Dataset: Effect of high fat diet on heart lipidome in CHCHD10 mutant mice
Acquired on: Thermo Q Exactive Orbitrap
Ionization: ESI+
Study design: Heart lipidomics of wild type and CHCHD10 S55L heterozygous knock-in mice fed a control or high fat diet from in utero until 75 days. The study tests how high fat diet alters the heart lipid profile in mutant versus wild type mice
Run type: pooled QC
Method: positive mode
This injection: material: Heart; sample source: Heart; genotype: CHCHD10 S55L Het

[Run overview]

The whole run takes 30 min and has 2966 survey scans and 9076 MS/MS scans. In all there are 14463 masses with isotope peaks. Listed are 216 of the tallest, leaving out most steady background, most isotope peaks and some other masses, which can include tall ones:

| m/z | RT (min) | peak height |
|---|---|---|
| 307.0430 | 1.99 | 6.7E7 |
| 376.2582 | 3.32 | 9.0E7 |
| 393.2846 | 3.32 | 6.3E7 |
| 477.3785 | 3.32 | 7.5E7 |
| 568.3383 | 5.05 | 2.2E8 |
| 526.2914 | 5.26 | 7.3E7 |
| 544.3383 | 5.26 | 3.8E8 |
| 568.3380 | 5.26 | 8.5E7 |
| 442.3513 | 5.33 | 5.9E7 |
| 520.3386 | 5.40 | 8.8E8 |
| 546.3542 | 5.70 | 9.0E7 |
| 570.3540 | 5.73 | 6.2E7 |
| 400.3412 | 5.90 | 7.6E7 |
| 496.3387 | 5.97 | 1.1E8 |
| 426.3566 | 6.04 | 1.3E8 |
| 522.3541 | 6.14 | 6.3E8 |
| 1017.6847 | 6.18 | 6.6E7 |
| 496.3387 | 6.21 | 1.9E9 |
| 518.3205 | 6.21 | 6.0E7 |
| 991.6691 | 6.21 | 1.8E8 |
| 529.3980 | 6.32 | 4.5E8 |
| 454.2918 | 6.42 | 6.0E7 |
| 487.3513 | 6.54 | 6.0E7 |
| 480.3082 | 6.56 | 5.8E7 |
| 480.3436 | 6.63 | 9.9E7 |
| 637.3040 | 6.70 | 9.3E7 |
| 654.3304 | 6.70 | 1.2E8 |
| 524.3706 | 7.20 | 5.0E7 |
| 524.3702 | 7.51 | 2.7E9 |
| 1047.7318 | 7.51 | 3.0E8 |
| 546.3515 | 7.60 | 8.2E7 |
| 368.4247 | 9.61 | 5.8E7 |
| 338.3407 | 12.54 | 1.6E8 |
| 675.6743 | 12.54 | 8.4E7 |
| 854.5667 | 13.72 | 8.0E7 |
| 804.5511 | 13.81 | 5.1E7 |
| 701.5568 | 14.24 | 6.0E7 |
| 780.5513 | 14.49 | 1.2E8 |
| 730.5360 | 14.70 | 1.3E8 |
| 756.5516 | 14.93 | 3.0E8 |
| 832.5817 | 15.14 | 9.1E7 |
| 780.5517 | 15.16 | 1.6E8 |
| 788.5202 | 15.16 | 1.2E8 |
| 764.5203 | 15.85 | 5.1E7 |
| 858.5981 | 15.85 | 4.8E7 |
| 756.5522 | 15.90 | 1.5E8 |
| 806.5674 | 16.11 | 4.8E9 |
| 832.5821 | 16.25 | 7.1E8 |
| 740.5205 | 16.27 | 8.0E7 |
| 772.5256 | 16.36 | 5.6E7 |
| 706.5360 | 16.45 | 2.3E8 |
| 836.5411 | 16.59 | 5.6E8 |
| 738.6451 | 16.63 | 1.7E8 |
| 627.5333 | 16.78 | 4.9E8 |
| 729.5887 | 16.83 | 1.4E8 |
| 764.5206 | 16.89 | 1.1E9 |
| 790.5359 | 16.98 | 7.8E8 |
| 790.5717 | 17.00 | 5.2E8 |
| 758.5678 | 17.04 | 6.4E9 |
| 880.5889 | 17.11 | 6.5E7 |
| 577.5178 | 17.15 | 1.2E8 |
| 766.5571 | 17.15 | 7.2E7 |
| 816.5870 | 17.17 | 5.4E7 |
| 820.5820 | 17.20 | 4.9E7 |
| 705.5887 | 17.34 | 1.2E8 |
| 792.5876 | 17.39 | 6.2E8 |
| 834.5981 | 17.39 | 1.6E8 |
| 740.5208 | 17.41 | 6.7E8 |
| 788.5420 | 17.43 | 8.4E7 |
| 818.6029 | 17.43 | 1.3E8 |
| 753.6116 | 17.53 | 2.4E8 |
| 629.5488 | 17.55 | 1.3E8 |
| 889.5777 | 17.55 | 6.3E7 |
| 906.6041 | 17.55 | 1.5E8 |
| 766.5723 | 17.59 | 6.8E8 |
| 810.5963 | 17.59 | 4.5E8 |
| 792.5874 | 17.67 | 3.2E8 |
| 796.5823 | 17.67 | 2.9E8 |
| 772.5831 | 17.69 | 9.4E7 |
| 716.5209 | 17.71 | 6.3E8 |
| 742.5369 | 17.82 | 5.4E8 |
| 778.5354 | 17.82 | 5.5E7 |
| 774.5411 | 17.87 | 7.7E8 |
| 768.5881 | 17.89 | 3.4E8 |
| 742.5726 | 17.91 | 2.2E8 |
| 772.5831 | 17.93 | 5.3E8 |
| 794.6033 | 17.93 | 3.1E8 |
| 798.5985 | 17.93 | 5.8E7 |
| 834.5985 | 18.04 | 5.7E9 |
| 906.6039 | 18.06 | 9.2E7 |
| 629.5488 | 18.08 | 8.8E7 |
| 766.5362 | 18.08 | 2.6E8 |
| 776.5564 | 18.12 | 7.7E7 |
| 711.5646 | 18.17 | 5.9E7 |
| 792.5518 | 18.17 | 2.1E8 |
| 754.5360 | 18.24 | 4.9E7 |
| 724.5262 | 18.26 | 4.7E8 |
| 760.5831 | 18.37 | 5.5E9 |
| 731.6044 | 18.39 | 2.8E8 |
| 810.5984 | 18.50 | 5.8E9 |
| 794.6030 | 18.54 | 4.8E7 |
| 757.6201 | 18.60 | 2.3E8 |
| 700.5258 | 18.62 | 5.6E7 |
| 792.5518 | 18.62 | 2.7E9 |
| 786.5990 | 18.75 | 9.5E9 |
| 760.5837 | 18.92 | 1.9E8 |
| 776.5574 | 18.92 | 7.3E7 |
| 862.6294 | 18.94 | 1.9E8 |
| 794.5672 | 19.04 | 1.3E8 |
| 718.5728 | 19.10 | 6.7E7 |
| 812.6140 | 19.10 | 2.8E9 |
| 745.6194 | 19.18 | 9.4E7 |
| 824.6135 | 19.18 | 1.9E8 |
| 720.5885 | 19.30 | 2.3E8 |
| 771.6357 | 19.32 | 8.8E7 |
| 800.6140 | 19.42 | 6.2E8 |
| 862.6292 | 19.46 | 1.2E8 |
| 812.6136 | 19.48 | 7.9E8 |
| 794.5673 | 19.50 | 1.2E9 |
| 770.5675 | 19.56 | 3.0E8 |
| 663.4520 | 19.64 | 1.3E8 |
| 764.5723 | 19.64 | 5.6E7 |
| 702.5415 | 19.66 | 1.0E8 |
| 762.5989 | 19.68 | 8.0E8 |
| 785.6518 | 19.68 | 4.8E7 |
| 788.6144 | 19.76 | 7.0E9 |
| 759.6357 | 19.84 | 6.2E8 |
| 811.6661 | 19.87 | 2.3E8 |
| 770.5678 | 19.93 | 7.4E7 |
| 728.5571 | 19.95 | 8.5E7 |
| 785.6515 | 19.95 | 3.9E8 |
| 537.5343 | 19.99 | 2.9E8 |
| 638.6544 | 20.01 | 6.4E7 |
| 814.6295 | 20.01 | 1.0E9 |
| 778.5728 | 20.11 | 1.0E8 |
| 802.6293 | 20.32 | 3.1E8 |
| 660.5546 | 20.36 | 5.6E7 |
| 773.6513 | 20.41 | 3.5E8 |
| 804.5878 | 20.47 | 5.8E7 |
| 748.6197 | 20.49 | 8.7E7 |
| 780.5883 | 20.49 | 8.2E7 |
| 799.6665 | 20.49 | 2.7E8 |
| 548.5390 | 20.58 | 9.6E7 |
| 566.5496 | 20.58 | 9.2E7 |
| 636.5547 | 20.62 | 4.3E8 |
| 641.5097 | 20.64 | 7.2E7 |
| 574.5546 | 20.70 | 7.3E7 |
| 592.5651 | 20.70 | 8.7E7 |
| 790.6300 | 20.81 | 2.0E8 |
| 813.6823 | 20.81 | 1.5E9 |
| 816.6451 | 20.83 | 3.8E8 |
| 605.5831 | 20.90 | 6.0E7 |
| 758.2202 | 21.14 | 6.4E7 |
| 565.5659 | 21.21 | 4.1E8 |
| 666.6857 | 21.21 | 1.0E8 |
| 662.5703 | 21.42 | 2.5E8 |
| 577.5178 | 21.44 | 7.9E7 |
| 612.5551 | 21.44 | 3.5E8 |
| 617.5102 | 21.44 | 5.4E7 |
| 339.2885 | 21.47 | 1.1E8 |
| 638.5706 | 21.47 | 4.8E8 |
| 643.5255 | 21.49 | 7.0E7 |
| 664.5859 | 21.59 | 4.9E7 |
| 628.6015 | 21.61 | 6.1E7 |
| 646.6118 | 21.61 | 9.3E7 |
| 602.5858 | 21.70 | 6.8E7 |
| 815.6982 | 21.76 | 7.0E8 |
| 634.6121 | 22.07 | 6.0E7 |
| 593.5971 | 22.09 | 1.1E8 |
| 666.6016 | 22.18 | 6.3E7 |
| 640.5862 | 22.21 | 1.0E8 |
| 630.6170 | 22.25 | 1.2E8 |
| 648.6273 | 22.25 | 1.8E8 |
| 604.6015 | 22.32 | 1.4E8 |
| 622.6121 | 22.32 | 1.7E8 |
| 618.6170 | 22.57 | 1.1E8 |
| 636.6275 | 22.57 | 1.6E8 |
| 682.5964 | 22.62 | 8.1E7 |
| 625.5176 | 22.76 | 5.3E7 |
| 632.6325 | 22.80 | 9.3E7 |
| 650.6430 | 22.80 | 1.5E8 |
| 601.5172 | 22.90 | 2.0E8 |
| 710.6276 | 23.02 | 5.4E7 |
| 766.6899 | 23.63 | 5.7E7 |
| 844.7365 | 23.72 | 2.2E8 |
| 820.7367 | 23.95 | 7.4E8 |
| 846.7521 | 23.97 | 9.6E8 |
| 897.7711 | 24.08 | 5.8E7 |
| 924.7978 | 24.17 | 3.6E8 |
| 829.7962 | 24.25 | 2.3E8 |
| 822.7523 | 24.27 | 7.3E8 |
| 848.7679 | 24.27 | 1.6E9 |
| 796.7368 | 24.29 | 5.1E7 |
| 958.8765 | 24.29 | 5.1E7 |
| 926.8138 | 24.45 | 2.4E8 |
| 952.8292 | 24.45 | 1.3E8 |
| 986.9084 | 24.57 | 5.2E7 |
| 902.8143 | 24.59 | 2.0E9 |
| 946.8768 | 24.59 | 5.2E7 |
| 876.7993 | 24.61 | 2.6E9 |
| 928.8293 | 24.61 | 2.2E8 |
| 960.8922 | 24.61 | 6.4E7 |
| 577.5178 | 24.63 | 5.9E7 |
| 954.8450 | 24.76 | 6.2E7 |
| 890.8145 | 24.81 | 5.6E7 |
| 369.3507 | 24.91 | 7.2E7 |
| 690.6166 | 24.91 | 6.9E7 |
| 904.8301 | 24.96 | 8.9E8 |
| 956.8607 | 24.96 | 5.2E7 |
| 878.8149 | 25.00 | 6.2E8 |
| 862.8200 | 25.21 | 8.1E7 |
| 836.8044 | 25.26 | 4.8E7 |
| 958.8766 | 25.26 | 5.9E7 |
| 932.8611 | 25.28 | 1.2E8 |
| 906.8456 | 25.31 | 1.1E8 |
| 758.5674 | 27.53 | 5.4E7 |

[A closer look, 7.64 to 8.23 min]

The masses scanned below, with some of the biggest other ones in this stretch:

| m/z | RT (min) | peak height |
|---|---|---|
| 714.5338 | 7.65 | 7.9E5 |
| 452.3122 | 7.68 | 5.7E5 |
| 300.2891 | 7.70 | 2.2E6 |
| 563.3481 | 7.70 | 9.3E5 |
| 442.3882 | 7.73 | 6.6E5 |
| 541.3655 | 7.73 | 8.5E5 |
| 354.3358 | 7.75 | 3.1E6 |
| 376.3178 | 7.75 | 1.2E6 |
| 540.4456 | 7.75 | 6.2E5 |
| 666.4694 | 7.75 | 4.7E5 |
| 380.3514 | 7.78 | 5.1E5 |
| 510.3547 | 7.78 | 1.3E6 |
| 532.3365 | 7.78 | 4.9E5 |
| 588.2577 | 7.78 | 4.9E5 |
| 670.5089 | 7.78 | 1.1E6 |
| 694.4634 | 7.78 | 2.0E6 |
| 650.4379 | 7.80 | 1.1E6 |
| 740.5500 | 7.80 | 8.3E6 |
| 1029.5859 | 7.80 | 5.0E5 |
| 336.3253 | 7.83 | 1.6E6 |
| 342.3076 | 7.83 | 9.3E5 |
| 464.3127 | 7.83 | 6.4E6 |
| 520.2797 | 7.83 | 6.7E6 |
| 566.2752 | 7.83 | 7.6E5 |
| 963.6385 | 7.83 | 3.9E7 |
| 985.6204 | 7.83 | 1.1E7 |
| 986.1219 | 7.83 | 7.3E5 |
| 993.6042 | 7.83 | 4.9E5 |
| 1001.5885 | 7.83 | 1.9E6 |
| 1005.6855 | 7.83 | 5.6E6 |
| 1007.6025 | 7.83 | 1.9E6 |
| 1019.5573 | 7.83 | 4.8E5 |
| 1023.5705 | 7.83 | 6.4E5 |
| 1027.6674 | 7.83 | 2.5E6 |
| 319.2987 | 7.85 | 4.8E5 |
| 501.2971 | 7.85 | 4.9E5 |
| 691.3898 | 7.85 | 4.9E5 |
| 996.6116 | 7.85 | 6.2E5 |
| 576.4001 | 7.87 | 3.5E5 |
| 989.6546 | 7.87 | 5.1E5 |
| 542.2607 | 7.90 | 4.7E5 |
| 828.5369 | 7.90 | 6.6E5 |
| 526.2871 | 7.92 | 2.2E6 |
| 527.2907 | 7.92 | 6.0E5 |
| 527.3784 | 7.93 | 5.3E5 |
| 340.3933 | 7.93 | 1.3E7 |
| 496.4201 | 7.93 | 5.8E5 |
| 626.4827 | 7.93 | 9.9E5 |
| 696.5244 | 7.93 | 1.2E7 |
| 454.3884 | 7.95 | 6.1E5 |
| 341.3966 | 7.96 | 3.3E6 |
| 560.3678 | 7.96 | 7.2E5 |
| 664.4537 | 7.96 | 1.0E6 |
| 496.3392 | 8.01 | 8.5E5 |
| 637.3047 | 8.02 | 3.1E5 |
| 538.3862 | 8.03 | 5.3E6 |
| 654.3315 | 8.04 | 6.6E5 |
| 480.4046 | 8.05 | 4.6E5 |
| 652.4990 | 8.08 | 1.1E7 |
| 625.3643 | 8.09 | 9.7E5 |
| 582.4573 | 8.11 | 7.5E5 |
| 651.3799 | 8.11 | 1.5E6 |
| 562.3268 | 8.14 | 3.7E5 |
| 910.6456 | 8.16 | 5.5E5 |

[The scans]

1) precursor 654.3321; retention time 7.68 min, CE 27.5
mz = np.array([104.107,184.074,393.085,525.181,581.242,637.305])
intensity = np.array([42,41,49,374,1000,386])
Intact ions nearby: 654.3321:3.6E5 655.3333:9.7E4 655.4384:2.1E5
Best ion formula, uncertain: C33H54NO8P2+. (p = 0.58).
Structure candidates for C33H50O8P2 [M+NH4]+, most likely first:
  CC(C)(C)c1ccc(OP2(=O)OCC3(CO2)COP(=O)(Oc2ccc(C(C)(C)C)cc2C(C)(C)C)OC3)c(C(C)(C)C)c1 (0.33)
  not listed (0.67)
Fragment ions:
  393.085 = C15H23O8P2+
  525.181 = C25H35O8P2+
  581.242 = C29H43O8P2+
  637.305 = C33H51O8P2+

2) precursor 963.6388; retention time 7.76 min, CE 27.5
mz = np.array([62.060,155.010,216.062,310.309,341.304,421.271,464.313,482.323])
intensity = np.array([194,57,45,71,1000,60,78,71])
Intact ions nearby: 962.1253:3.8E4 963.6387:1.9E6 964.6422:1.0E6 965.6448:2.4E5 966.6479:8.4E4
Best ion formula, uncertain: C46H97N2O14P2+. (p = 0.89). Likely class: Glycerophospholipids.
Fragment ions:
  62.060 = C2H8NO+
  155.010 = C3H8O5P+
  216.062 = C5H15NO6P+
  310.309 = C20H40NO+
  341.304 = C21H41O3+
  421.271 = C21H42O6P+
  464.313 = C23H47NO6P+
  482.323 = C23H49NO7P+

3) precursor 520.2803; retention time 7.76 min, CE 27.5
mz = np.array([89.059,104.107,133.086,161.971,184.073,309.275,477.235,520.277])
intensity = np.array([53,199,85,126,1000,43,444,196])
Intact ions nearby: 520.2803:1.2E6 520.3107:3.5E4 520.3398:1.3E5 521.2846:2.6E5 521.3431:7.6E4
Fragments with one fitting formula: 133.086 C6H13O3+, 104.107 C5H14NO+, 89.059 C4H9O2+. Commonly read as 104.107 (choline), though other structures fit. Tentative formulas, best first: C23H48KNO7P+ 0.22. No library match.

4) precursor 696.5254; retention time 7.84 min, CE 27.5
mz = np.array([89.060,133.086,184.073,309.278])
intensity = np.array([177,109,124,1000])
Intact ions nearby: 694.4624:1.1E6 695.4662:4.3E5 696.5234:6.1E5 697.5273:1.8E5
[M+NH4]+ of C36H70O11; a weak lead is CCCCCCCCC=CCCCCCCCC(=O)OCCOCCOCCOCCOCCOCCOCCOCCOCCO or something close to it. (p = 0.63). Likely class: Fatty Acyls.
Fragment ions:
  89.060 = C4H9O2+
  133.086 = C6H13O3+
  309.278 = C20H37O2+

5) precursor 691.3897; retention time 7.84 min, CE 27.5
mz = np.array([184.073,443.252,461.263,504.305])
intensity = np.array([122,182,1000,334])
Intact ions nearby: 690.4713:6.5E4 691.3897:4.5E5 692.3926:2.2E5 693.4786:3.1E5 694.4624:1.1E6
No confident formula. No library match.

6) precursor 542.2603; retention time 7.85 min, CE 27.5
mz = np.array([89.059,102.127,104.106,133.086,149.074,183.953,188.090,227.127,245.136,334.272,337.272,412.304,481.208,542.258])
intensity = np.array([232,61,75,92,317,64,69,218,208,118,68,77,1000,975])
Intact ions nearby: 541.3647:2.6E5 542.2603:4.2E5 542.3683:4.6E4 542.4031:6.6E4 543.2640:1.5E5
Ion formula C23H47KNNaO7P+; adduct and structure open. This ion alone may not settle the call. (p = 0.96).
Fragment ions:
  89.059 = C4H9O2+
  102.127 = C6H16N+
  104.106 = C5H14NO+
  133.086 = C6H13O3+
  227.127 = C12H19O4+
  334.272 = C19H37NNaO2+
  337.272 = C19H38NaO3+
  481.208 = C21H40KNaO6P+
  542.258 = C23H47KNNaO7P+ (precursor)

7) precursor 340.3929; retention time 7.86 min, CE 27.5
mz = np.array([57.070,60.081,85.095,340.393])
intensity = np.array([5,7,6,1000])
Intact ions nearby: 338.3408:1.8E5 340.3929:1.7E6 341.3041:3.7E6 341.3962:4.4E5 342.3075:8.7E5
Best ion formula, uncertain: C23H50N+. (p = 0.81).
Structure candidates for C23H50N [M]+, most likely first:
  Eicosyltrimethylammonium, CCCCCCCCCCCCCCCCCCCC[N+](C)(C)C (0.28)
  icosan-10-yl(trimethyl)azanium, CCCCCCCCCCC(CCCCCCCCC)[N+](C)(C)C (0.03)
  icosan-4-yl(trimethyl)azanium, CCCCCCCCCCCCCCCCC(CCC)[N+](C)(C)C (0.03)
  icosan-9-yl(trimethyl)azanium, CCCCCCCCCCCC(CCCCCCCC)[N+](C)(C)C (0.03)
  not listed (0.63)
Fragment ions:
  57.070 = C4H9+
  60.081 = C3H10N+
  340.393 = C23H50N+ (precursor)

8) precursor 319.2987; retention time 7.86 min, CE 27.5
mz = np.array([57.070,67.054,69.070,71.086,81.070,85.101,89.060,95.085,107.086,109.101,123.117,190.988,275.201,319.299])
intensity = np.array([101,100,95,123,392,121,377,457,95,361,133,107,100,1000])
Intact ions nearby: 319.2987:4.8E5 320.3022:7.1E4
Ion formula C22H39O+; adduct and structure open. (p = 0.99).
Fragment ions:
  57.070 = C4H9+
  67.054 = C5H7+
  69.070 = C5H9+
  71.086 = C5H11+
  81.070 = C6H9+
  85.101 = C6H13+
  95.085 = C7H11+
  107.086 = C8H11+
  109.101 = C8H13+
  123.117 = C9H15+
  319.299 = C22H39O+ (precursor)

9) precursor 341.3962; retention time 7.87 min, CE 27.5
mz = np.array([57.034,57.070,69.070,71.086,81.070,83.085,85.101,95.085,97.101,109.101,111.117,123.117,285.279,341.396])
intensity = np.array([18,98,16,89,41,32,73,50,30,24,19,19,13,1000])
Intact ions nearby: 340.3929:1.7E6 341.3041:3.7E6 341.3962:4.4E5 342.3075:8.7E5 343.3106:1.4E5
Best ion formula, uncertain: C23H50N+. The selected precursor is its M+1 isotope peak. (p = 0.80) The spectrum may be mixed.

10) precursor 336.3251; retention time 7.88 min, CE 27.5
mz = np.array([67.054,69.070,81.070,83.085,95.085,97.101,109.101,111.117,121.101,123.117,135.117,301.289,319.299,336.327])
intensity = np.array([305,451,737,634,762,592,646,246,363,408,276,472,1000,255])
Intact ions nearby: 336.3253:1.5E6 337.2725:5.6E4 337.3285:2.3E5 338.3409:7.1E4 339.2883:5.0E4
C22H42NO+; most likely C22H41NO as [M+H]+. No structure assigned. (p = 0.93).
Fragment ions:
  67.054 = C5H7+
  69.070 = C5H9+
  81.070 = C6H9+
  83.085 = C6H11+
  95.085 = C7H11+
  97.101 = C7H13+
  109.101 = C8H13+
  111.117 = C8H15+
  121.101 = C9H13+
  123.117 = C9H15+
  135.117 = C10H15+
  301.289 = C22H37+
  319.299 = C22H39O+
  336.327 = C22H42NO+ (precursor)

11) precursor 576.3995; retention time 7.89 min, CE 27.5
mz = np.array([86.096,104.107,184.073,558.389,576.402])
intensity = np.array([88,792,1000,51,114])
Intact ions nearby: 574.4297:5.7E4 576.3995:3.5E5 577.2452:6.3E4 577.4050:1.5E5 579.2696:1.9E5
Level 3: LPC 22:2 | C30H58NO7P | [M+H]+. The chain is known only by its carbons and double bonds.
Fragment ions:
  86.096 = C5H12N+
  104.107 = C5H14NO+
  558.389 = C30H57NO6P+
  576.402 = C30H59NO7P+ (precursor)

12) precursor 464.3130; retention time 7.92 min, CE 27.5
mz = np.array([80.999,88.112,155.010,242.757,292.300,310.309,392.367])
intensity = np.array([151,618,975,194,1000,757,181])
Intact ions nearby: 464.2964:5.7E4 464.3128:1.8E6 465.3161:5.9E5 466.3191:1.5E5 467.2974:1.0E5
Likely the lipid LPE O-18:2 (C23H46NO6P, [M+H]+). (p = 0.85).
Fragment ions:
  88.112 = C5H14N+
  155.010 = C3H8O5P+
  292.300 = C20H38N+
  310.309 = C20H40NO+

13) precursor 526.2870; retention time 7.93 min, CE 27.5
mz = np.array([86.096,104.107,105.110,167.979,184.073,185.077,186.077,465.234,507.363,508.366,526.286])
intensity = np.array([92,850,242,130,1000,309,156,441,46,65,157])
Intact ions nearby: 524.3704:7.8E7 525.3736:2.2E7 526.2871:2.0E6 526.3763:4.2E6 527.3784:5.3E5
Fragments with one fitting formula: 104.107 C5H14NO+, 86.096 C5H12N+. Commonly read as 104.107 (choline), though other structures fit. No confident formula. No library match. The spectrum may be mixed.

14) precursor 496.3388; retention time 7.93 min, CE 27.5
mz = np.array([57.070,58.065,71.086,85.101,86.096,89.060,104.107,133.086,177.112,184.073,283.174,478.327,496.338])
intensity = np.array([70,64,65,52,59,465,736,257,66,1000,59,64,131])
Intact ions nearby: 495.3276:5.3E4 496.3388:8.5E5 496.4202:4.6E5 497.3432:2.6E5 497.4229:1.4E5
Lipid: LPC 16:0 (C24H50NO7P, [M+H]+). Branching and the place of the chain on the backbone are not determined.
Fragment ions:
  57.070 = C4H9+
  58.065 = C3H8N+
  71.086 = C5H11+
  85.101 = C6H13+
  86.096 = C5H12N+
  104.107 = C5H14NO+
  478.327 = C24H49NO6P+
  496.338 = C24H51NO7P+ (precursor)

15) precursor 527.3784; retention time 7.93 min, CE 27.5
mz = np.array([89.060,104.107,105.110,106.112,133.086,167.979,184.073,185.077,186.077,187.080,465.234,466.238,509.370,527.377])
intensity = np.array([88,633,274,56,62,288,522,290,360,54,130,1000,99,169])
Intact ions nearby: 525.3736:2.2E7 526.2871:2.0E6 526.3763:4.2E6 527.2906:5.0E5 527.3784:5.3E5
Fragments with one fitting formula: 133.086 C6H13O3+, 104.107 C5H14NO+, 89.060 C4H9O2+. Commonly read as 104.107 (choline), though other structures fit. No confident formula. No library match. The spectrum may be mixed.

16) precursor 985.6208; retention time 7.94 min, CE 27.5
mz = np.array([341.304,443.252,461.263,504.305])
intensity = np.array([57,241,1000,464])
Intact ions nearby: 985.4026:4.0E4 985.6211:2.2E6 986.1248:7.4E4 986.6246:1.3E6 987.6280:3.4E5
Comes out with scan 2, and together they fit one molecule, C46H96N2O14P2, as [M+H]+ there and [M+Na]+ here. So this ion is probably C46H96N2NaO14P2+.
Fragment ions:
  504.305 = C23H48NNaO7P+

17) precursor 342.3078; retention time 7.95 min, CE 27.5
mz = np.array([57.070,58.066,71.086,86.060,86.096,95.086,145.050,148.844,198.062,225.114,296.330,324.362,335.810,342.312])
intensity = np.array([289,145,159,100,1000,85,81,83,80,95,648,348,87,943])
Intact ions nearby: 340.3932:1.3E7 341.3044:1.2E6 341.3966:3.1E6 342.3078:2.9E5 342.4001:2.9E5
Fragments with one fitting formula: 95.086 C7H11+, 86.096 C5H12N+, 86.060 C4H8NO+, 71.086 C5H11+, 58.066 C3H8N+, 57.070 C4H9+. Commonly read as 86.096 (leucine or isoleucine immonium), though other structures fit. No confident formula. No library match. The spectrum may be mixed.

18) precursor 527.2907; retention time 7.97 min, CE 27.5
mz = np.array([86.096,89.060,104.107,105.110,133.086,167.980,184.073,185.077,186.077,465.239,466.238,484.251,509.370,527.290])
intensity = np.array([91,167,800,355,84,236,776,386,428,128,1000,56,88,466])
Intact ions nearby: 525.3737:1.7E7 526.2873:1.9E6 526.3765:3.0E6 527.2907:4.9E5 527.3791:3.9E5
Fragments with one fitting formula: 133.086 C6H13O3+, 104.107 C5H14NO+, 89.060 C4H9O2+, 86.096 C5H12N+. Commonly read as 104.107 (choline), 89.060 (polyethylene glycol unit), though other structures fit. No confident formula. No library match.

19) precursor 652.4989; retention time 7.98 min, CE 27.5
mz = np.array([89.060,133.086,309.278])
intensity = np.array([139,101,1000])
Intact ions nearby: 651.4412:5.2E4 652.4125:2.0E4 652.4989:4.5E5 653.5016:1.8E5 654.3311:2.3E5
[M+NH4]+ of C34H66O10; a weak lead is CCCCCCCCC=CCCCCCCCC(=O)OCCOCCOCCOCCOCCOCCOCCOCCO or something close to it. (p = 0.58). Likely class: Fatty Acyls.
Fragment ions:
  309.278 = C20H37O2+

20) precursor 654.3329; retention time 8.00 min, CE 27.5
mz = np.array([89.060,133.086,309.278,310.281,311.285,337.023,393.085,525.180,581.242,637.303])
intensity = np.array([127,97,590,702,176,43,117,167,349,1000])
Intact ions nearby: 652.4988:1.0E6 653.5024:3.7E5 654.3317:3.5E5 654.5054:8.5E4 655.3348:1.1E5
Ion C28H49N5NaO11+; neutral C28H49N5O11, RDBE 7; structure open.
Fragment ions:
  89.060 = C4H9O2+
  133.086 = C6H13O3+
  309.278 = C20H37O2+
  310.281 = C16H37N3NaO+
  393.085 = C10H18N4NaO11+
  525.180 = C20H30N4NaO11+
  581.242 = C24H38N4NaO11+
  637.303 = C28H46N4NaO11+

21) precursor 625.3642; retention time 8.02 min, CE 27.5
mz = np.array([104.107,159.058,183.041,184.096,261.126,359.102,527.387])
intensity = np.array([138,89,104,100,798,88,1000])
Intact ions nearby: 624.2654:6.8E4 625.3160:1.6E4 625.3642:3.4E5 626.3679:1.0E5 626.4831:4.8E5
Losses from the precursor: H3PO4 to 527.387. Fragments with one fitting formula: 104.107 C5H14NO+. No confident formula. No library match.

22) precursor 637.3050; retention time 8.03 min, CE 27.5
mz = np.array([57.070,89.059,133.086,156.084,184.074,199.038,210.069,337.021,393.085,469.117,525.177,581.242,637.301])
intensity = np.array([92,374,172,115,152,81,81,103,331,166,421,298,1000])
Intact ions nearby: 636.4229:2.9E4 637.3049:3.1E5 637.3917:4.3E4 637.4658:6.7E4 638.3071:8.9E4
This mass peaks at the same time as that of scan 1, which has this ion among its fragments, so it may be a piece formed before the scan. From this scan alone: Losses from the precursor: C4H8 to 581.242. Fragments with one fitting formula: 133.086 C6H13O3+, 89.059 C4H9O2+, 57.070 C4H9+. Commonly read as 133.086 (polyethylene glycol unit), 89.059 (polyethylene glycol unit), though other structures fit. No confident formula. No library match.

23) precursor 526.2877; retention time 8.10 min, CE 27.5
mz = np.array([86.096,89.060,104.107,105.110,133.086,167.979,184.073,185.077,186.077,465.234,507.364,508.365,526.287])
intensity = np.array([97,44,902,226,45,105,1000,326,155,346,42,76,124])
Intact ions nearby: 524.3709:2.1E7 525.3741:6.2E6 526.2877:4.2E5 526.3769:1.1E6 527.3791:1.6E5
Fragments with one fitting formula: 104.107 C5H14NO+, 86.096 C5H12N+. Commonly read as 104.107 (choline), though other structures fit. Tentative formulas, best first: C27H41N3NaO6+ 0.20. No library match. The spectrum may be mixed.

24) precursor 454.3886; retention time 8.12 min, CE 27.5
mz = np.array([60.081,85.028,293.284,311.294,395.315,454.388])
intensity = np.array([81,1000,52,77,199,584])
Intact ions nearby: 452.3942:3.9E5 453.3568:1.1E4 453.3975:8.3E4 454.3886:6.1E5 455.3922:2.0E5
Lipid: CAR 20:1 (C27H51NO4, [M+H]+). The chain is known only by its carbons and double bonds.
Fragment ions:
  60.081 = C3H10N+
  85.028 = C4H5O2+
  293.284 = C20H37O+
  311.294 = C20H39O2+
  395.315 = C24H43O4+
  454.388 = C27H52NO4+ (precursor)

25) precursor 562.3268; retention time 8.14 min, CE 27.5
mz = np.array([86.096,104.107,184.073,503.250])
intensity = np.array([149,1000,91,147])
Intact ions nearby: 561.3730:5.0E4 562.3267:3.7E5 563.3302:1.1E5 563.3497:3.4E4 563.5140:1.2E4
Tentatively the lipid LPC 18:0 (C26H54NO7P, [M+K]+). (p = 0.56).
Fragment ions:
  86.096 = C5H12N+
  104.107 = C5H14NO+

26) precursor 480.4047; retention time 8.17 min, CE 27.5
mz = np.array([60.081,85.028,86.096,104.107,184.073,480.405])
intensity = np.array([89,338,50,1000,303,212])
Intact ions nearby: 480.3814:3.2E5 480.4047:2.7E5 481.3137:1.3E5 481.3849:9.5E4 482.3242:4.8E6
Fragments with one fitting formula: 104.107 C5H14NO+, 86.096 C5H12N+, 85.028 C4H5O2+, 60.081 C3H10N+. Commonly read as 104.107 (choline), 85.028 (the acylcarnitine marker), though other structures fit. No confident formula. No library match. The spectrum may be mixed.

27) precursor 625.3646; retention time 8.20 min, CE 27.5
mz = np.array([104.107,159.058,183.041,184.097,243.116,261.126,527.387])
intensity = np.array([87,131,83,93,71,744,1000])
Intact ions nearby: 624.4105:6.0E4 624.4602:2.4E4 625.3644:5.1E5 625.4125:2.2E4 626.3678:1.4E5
Losses from the precursor: H3PO4 to 527.387. Fragments with one fitting formula: 104.107 C5H14NO+. No confident formula. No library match.

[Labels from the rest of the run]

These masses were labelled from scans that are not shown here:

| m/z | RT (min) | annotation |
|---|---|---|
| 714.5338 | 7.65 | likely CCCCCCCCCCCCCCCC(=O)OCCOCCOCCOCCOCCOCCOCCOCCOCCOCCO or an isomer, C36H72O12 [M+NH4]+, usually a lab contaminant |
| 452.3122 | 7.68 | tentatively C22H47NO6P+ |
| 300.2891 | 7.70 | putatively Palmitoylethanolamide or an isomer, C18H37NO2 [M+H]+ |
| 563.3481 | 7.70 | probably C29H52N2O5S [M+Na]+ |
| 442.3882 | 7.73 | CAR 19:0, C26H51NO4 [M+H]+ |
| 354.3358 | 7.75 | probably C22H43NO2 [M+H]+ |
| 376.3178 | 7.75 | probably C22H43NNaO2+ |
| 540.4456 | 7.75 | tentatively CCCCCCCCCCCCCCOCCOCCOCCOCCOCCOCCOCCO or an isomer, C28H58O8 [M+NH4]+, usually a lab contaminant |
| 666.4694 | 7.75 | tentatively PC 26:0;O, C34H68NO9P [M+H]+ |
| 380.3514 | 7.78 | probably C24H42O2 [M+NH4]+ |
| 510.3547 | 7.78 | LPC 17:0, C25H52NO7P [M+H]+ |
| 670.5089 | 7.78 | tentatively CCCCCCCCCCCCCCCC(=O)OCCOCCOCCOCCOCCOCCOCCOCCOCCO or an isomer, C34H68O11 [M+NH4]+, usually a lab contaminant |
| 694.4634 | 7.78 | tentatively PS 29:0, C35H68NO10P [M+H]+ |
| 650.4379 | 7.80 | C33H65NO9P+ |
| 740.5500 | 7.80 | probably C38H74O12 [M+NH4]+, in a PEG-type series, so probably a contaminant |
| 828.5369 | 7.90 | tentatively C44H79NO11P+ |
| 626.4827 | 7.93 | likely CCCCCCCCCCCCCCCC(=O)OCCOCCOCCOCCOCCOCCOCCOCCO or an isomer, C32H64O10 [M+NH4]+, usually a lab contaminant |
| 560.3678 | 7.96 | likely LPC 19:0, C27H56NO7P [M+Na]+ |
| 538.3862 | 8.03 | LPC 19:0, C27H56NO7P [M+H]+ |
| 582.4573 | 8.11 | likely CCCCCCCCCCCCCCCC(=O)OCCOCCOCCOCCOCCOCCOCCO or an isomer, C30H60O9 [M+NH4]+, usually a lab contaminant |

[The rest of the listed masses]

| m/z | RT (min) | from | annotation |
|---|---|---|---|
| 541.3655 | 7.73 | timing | probably [M+H]+ of the molecule that gives 563.3481 (C29H52N2O5S) |
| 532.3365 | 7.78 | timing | probably [M+Na]+ of the molecule that gives 510.3547 (LPC 17:0) |
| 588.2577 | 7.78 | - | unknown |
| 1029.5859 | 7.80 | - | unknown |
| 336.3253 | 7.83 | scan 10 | probably C22H41NO [M+H]+ |
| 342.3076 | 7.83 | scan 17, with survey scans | probably an isotope peak of 341.3042 |
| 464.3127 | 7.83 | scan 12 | likely LPE O-18:2, C23H46NO6P [M+H]+ |
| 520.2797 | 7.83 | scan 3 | unknown |
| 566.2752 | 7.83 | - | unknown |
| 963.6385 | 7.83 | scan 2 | tentatively C46H97N2O14P2+, which with 985.6204 and 1007.6025 fits [M+H]+ of C46H96N2O14P2 |
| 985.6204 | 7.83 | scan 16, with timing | probably [M+Na]+ of the molecule that gives 963.6385 (tentatively C46H96N2O14P2) |
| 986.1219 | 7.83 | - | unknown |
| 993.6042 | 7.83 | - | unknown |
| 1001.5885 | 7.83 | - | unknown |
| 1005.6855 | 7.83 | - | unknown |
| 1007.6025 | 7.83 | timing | probably [M+2Na-H]+ of the molecule that gives 963.6385 (tentatively C46H96N2O14P2) |
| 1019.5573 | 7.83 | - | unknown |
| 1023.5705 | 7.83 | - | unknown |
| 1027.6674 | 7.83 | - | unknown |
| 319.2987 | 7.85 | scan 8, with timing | probably [M+H-NH3]+ of the molecule that gives 336.3253 (C22H41NO) |
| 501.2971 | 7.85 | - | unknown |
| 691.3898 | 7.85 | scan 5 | unknown |
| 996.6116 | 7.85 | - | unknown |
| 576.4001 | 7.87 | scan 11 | LPC 22:2, C30H58NO7P [M+H]+ |
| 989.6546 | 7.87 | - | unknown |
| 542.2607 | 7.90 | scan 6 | probably C23H47KNNaO7P+ |
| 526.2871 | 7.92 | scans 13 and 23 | unknown |
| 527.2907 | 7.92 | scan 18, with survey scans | probably an isotope peak of 526.2871 |
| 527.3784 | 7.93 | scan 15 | unknown |
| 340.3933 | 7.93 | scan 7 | tentatively C23H50N+ |
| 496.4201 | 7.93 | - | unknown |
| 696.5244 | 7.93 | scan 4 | tentatively CCCCCCCCC=CCCCCCCCC(=O)OCCOCCOCCOCCOCCOCCOCCOCCOCCO or an isomer, C36H70O11 [M+NH4]+, usually a lab contaminant |
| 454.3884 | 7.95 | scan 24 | CAR 20:1, C27H51NO4 [M+H]+ |
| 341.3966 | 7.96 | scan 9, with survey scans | probably an isotope peak of 340.3933 |
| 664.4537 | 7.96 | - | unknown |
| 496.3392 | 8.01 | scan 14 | LPC 16:0, C24H50NO7P [M+H]+ |
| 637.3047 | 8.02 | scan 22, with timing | probably an in-source fragment of the molecule that gives 654.3315 (tentatively C33H54NO8P2+) |
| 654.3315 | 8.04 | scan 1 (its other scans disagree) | tentatively C33H54NO8P2+ |
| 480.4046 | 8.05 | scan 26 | unknown |
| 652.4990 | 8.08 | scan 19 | tentatively CCCCCCCCC=CCCCCCCCC(=O)OCCOCCOCCOCCOCCOCCOCCOCCO or an isomer, C34H66O10 [M+NH4]+, usually a lab contaminant |
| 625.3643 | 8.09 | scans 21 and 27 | unknown |
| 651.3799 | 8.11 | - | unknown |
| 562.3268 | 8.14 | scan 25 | tentatively LPC 18:0, C26H54NO7P [M+K]+ |
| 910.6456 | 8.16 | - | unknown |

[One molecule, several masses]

- At 7.70 min, 2 masses probably come from one molecule, C29H52N2O5S: 563.3481 [M+Na]+ and 541.3655 [M+H]+.
- At 7.78 min, 2 masses probably come from one molecule, LPC 17:0 (C25H52NO7P): 510.3547 [M+H]+ and 532.3365 [M+Na]+.
- At 7.83 min, 2 masses probably come from one molecule, C22H41NO: 336.3253 [M+H]+ and 319.2987 [M+H-NH3]+.
- At 7.83 min, 3 masses probably come from one molecule, C46H96N2O14P2: 963.6385 [M+H]+, 985.6204 [M+Na]+ and 1007.6025 [M+2Na-H]+.